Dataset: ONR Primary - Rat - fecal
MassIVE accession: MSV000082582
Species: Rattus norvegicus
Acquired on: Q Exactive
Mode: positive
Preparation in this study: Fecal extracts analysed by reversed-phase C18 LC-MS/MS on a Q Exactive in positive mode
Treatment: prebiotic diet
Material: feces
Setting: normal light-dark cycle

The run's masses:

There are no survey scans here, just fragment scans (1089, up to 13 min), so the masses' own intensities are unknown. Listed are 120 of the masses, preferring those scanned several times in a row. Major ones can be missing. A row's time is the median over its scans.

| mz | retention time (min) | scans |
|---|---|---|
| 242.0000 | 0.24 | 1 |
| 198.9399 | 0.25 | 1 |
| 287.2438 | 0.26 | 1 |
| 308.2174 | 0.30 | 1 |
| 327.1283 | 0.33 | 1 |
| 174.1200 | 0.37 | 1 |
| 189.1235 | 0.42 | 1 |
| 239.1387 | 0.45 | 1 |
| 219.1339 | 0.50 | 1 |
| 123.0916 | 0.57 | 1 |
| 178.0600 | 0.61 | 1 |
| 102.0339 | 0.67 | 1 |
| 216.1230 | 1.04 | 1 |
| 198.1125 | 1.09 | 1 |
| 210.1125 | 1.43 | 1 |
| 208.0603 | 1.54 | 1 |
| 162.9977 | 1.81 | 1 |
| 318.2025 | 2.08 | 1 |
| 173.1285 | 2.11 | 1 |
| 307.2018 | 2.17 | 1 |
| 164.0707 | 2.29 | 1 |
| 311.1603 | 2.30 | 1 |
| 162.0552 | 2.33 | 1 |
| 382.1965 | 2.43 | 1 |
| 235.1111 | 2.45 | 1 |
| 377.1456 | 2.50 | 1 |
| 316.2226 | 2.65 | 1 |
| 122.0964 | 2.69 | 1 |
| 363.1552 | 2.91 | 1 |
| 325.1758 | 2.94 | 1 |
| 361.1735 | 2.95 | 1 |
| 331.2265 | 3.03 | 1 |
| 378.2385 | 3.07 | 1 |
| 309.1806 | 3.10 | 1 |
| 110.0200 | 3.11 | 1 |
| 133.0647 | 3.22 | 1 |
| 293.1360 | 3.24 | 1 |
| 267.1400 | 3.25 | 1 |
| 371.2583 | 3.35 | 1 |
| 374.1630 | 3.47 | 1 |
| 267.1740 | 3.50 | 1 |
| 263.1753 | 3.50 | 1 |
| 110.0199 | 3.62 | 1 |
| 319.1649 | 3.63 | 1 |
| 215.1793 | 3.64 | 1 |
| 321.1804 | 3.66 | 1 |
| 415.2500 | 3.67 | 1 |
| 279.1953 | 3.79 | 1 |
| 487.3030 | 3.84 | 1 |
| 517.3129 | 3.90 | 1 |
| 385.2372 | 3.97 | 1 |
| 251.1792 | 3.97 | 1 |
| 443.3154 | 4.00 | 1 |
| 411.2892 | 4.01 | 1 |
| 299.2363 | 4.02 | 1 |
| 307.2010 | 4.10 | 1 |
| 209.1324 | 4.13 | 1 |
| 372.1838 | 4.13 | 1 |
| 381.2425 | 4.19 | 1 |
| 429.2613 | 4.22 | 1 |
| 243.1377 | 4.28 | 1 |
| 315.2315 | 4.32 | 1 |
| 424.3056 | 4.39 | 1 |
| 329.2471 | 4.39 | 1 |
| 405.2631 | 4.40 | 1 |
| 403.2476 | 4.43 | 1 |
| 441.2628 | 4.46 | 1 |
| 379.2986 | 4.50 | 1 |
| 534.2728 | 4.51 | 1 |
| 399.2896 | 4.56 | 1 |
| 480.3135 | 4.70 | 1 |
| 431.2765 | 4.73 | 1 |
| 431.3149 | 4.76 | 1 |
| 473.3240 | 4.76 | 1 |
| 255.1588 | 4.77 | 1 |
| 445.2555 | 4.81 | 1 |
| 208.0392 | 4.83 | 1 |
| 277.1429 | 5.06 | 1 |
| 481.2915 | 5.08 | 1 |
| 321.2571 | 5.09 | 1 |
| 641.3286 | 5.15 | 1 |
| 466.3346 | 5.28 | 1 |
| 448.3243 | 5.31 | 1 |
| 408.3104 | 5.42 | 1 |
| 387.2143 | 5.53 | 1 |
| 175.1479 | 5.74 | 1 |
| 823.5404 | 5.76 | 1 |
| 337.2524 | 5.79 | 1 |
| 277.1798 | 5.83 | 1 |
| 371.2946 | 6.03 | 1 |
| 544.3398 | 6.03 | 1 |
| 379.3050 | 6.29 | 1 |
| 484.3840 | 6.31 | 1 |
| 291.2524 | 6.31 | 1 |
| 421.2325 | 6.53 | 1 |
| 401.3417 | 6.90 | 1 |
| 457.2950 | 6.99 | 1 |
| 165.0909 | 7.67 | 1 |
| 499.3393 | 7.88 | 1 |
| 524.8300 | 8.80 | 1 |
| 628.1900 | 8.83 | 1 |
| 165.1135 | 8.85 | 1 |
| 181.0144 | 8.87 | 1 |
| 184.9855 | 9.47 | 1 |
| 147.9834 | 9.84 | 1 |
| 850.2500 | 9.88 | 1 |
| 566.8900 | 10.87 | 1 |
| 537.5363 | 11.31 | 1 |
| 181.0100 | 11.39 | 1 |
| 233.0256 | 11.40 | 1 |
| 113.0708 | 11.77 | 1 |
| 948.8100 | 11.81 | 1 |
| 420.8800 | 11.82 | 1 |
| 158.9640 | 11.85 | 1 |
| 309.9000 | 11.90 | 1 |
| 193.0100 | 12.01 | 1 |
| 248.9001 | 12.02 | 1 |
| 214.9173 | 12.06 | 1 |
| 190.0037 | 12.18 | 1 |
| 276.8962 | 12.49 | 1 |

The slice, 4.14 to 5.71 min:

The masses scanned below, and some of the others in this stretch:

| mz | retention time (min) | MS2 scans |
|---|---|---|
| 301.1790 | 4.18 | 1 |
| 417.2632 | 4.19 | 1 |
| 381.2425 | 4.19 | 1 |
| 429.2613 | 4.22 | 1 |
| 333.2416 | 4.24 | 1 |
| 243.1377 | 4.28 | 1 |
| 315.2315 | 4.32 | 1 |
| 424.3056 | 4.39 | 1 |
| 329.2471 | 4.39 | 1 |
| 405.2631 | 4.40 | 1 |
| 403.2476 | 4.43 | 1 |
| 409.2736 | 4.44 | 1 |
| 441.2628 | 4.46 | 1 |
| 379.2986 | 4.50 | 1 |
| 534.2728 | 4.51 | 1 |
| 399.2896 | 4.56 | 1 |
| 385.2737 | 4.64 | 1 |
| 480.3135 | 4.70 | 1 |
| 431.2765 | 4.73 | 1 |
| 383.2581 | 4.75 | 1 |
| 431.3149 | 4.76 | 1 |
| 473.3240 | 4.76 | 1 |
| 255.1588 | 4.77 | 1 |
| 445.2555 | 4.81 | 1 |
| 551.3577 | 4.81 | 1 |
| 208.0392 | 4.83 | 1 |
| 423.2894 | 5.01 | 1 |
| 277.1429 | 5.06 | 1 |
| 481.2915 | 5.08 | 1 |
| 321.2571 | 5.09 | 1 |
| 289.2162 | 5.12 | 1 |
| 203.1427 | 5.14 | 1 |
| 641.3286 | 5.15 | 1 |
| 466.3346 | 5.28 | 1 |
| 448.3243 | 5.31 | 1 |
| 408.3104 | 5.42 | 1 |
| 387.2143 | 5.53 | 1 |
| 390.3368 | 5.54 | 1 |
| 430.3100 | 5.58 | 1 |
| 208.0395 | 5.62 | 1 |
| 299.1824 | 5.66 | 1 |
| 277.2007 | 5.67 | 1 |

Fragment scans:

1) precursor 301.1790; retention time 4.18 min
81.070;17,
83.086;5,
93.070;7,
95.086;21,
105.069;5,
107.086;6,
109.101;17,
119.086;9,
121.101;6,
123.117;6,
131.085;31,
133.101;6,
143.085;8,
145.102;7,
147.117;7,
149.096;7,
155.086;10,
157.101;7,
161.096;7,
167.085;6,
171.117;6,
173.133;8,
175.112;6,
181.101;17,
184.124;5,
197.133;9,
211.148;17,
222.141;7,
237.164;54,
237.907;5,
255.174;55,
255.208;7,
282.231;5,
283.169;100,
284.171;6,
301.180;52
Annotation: Fragment formulas: 283.169 C19H23O2+, 255.174 C18H23O+, 237.164 C18H21+. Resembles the [M+H-H2O]+ spectrum of 9-hydroxy-7-(2-hydroxypropan-2-yl)-1,4a-dimethyl-2,3,4,9,10,10a-hexahydrophenanthrene-1-carboxylic acid (CC(C)(O)c1ccc2c(c1)C(O)CC1C(C)(C(=O)O)CCCC21C, m/z 315.1955); the precursor differs by -CH2. Ion formula C19H25O3+. Treat the relationship as a lead only.

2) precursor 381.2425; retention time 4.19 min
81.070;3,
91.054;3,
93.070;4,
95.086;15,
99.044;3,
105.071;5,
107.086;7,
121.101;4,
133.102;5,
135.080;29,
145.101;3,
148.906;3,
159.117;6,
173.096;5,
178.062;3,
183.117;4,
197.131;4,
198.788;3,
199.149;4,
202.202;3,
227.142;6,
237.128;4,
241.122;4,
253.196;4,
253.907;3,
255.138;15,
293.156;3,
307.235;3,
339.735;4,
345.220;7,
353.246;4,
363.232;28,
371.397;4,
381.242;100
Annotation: Fragments: 363.232 C25H31O2+, 345.220 C25H29O+, 255.138 C17H19O2+, 135.080 C9H11O+, 107.086 C8H11+, 95.086 C7H11+. Best ion formula, uncertain: C25H33O3+.

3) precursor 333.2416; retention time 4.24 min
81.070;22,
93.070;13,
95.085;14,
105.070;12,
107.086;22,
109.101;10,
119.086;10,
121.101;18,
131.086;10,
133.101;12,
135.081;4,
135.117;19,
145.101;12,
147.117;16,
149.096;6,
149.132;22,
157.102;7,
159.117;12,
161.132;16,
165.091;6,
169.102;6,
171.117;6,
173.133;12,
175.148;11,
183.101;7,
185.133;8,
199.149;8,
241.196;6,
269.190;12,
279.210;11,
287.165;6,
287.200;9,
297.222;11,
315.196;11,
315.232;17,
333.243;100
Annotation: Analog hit: FA 18:3;O | [M+H-H2O]+ | delta +56.0262 | +C3H4O. That gives C21H33O3+. Treat the relationship as a lead only.

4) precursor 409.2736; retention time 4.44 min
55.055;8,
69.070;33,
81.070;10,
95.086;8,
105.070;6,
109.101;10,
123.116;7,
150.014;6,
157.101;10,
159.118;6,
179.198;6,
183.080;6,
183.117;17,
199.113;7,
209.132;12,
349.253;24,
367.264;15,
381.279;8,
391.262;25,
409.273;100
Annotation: Assigned ions: 391.262 C27H35O2+, 69.070 C5H9+. Ion formula C27H37O3+; adduct and structure open.

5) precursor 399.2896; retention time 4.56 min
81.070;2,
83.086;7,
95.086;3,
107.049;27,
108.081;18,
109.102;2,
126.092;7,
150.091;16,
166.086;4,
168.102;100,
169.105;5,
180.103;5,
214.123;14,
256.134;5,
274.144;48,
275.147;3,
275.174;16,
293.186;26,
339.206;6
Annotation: By mass alone: 150.091 C9H12NO+, 126.092 C7H12NO+, 108.081 C7H10N+, 107.049 C7H7O+, 83.086 C6H11+.

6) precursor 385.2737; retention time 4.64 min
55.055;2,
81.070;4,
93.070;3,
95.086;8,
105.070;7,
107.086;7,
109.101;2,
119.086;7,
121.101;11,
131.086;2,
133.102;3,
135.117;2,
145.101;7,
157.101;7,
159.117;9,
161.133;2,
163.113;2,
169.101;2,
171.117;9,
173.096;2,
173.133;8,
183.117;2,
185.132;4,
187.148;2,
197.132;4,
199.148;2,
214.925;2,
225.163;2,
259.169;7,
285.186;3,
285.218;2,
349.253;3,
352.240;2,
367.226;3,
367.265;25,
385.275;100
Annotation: Peaks explained: 367.265 C25H35O2+, 173.133 C13H17+, 171.117 C13H15+, 159.117 C12H15+, 121.101 C9H13+, 95.086 C7H11+. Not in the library, but it fragments like 9-acetyl-17-hydroxy-10,14-dimethyl-20-oxahexacyclo[11.9.0.0<2,10>.0<4,9>.0<14, 19>.0<19,21>]docosane (CC(=O)C12CCCCC1CC1C3CC4OC45CC(O)CCC5(C)C3CCC12C) offset by -2.0157 = -H2. That gives C25H36O3 ([M+H]+). The formula is firmer than the structure.

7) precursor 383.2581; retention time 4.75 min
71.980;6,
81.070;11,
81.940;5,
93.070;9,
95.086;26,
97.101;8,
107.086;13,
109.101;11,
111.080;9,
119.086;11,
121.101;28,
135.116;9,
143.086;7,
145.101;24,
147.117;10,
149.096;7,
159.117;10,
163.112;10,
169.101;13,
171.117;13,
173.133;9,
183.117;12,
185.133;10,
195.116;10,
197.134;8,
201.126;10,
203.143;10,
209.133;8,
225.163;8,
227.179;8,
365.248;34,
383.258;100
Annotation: Assigned product ions: 365.248 C25H33O2+, 121.101 C9H13+. Ion formula C25H35O3+; adduct and structure open.

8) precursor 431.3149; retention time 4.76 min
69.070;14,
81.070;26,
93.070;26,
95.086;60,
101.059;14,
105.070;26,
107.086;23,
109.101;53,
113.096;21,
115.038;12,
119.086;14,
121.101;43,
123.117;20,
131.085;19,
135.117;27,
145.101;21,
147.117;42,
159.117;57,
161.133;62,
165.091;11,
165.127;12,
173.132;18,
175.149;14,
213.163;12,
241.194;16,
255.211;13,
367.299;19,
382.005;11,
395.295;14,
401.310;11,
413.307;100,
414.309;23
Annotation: Assigned product ions: 413.307 C27H41O3+, 161.133 C12H17+, 159.117 C12H15+, 121.101 C9H13+, 109.101 C8H13+, 95.086 C7H11+. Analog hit: Muricholic acid | CC(CCC(=O)O)C1CCC2C3C(O)C(O)C4CC(O)CCC4(C)C3CCC12C | [M+H-2H2O]+ | delta +58.0419 | +C3H6O. Ion formula C27H43O4+. The scaffold is a hypothesis.

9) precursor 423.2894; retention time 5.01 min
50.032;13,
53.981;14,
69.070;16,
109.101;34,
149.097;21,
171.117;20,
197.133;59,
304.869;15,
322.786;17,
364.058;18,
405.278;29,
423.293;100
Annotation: Fragment formulas: 405.278 C28H37O2+, 197.133 C15H17+, 109.101 C8H13+. Ion formula C28H39O3+; adduct and structure open.

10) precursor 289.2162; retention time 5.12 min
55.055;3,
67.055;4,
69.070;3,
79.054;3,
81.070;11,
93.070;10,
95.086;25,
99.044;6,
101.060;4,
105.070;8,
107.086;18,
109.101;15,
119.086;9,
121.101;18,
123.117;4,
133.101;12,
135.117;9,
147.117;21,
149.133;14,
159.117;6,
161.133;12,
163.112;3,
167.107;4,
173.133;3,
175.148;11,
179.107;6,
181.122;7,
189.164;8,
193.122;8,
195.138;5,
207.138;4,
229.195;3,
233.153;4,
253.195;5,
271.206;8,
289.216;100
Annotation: Assigned ions: 147.117 C11H15+, 121.101 C9H13+, 95.086 C7H11+. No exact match. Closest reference: ChenoDeoxyCholic acid, CC(CCC(=O)O)C1CCC2C3C(O)CC4CC(O)CCC4(C)C3CCC12C ([M+H-2H2O]+ 357.2788), shifted by -68.0626 (-C5H8). Ion formula C19H29O2+. The formula is firmer than the structure.

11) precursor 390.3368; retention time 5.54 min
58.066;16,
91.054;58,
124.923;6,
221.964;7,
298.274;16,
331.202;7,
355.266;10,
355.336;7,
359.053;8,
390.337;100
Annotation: Formula candidates: C25H44NO2+ 0.77. Top candidate: [M+H]+ of C25H43NO2. Under C25H44NO2+: peaks explained: 298.274 C18H36NO2+, 91.054 C7H7+, 58.066 C3H8N+.

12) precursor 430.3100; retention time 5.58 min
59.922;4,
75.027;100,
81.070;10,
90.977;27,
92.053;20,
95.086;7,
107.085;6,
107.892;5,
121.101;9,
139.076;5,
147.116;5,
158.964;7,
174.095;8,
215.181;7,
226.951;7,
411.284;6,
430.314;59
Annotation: By mass alone: 147.116 C11H15+, 121.101 C9H13+, 107.085 C8H11+, 95.086 C7H11+, 81.070 C6H9+.

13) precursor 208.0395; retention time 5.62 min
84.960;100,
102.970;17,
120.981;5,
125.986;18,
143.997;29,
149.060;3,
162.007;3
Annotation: Reads as calcium adduct ion (CaC7H10N3O2+).

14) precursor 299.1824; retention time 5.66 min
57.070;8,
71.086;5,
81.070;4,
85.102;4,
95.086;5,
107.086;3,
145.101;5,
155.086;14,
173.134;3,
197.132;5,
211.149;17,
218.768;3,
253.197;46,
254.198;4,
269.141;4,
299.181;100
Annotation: By mass alone: 155.086 C12H11+, 145.101 C11H13+, 95.086 C7H11+, 71.086 C5H11+, 57.070 C4H9+.

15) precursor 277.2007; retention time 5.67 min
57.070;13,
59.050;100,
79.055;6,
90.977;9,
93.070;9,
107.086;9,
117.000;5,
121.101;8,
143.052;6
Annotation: Peaks explained: 59.050 C3H7O+, 57.070 C4H9+. Best ion formula, uncertain: C14H29O5+.

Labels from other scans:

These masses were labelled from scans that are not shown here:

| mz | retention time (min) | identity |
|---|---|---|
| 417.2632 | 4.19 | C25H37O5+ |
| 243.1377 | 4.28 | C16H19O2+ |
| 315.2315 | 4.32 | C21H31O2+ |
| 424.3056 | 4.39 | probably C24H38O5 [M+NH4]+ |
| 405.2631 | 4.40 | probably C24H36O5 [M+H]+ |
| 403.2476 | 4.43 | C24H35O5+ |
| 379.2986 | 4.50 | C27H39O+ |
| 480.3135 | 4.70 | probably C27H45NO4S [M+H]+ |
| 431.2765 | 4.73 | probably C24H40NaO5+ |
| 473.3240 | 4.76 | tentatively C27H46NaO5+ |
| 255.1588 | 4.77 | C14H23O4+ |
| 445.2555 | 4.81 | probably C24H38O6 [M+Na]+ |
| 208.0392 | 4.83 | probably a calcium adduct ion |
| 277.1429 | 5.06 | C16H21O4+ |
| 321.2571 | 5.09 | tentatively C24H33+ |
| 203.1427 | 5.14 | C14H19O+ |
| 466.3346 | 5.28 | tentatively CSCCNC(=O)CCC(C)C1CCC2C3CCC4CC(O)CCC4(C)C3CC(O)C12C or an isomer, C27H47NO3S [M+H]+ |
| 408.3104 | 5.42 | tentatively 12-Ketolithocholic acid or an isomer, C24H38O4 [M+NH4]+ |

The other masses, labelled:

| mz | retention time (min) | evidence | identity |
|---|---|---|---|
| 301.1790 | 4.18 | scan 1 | C19H25O3+ |
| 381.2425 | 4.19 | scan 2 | tentatively C25H33O3+ |
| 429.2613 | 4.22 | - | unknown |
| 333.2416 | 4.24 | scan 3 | C21H33O3+ |
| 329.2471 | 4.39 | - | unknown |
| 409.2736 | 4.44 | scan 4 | C27H37O3+ |
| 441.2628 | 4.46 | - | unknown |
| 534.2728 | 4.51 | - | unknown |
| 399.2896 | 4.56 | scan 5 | unknown |
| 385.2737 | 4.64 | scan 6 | probably C25H36O3 [M+H]+ |
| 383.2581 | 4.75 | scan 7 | C25H35O3+ |
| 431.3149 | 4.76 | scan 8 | C27H43O4+ |
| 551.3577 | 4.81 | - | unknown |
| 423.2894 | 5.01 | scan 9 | C28H39O3+ |
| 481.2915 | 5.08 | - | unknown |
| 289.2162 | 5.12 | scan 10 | C19H29O2+ |
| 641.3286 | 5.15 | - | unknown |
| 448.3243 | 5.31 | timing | probably [M+H-H2O]+ of the molecule that gives 466.3346 (C27H47NO3S) |
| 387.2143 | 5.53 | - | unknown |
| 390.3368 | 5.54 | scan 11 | unknown |
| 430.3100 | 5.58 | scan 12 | unknown |
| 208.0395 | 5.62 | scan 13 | probably a calcium adduct ion |
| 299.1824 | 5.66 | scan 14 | unknown |
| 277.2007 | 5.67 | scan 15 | tentatively C14H29O5+ |

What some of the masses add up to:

- At 5.28 min, 2 masses probably come from one molecule, tentatively CSCCNC(=O)CCC(C)C1CCC2C3CCC4CC(O)CCC4(C)C3CC(O)C12C or an isomer (C27H47NO3S): 466.3346 [M+H]+ and 448.3243 [M+H-H2O]+.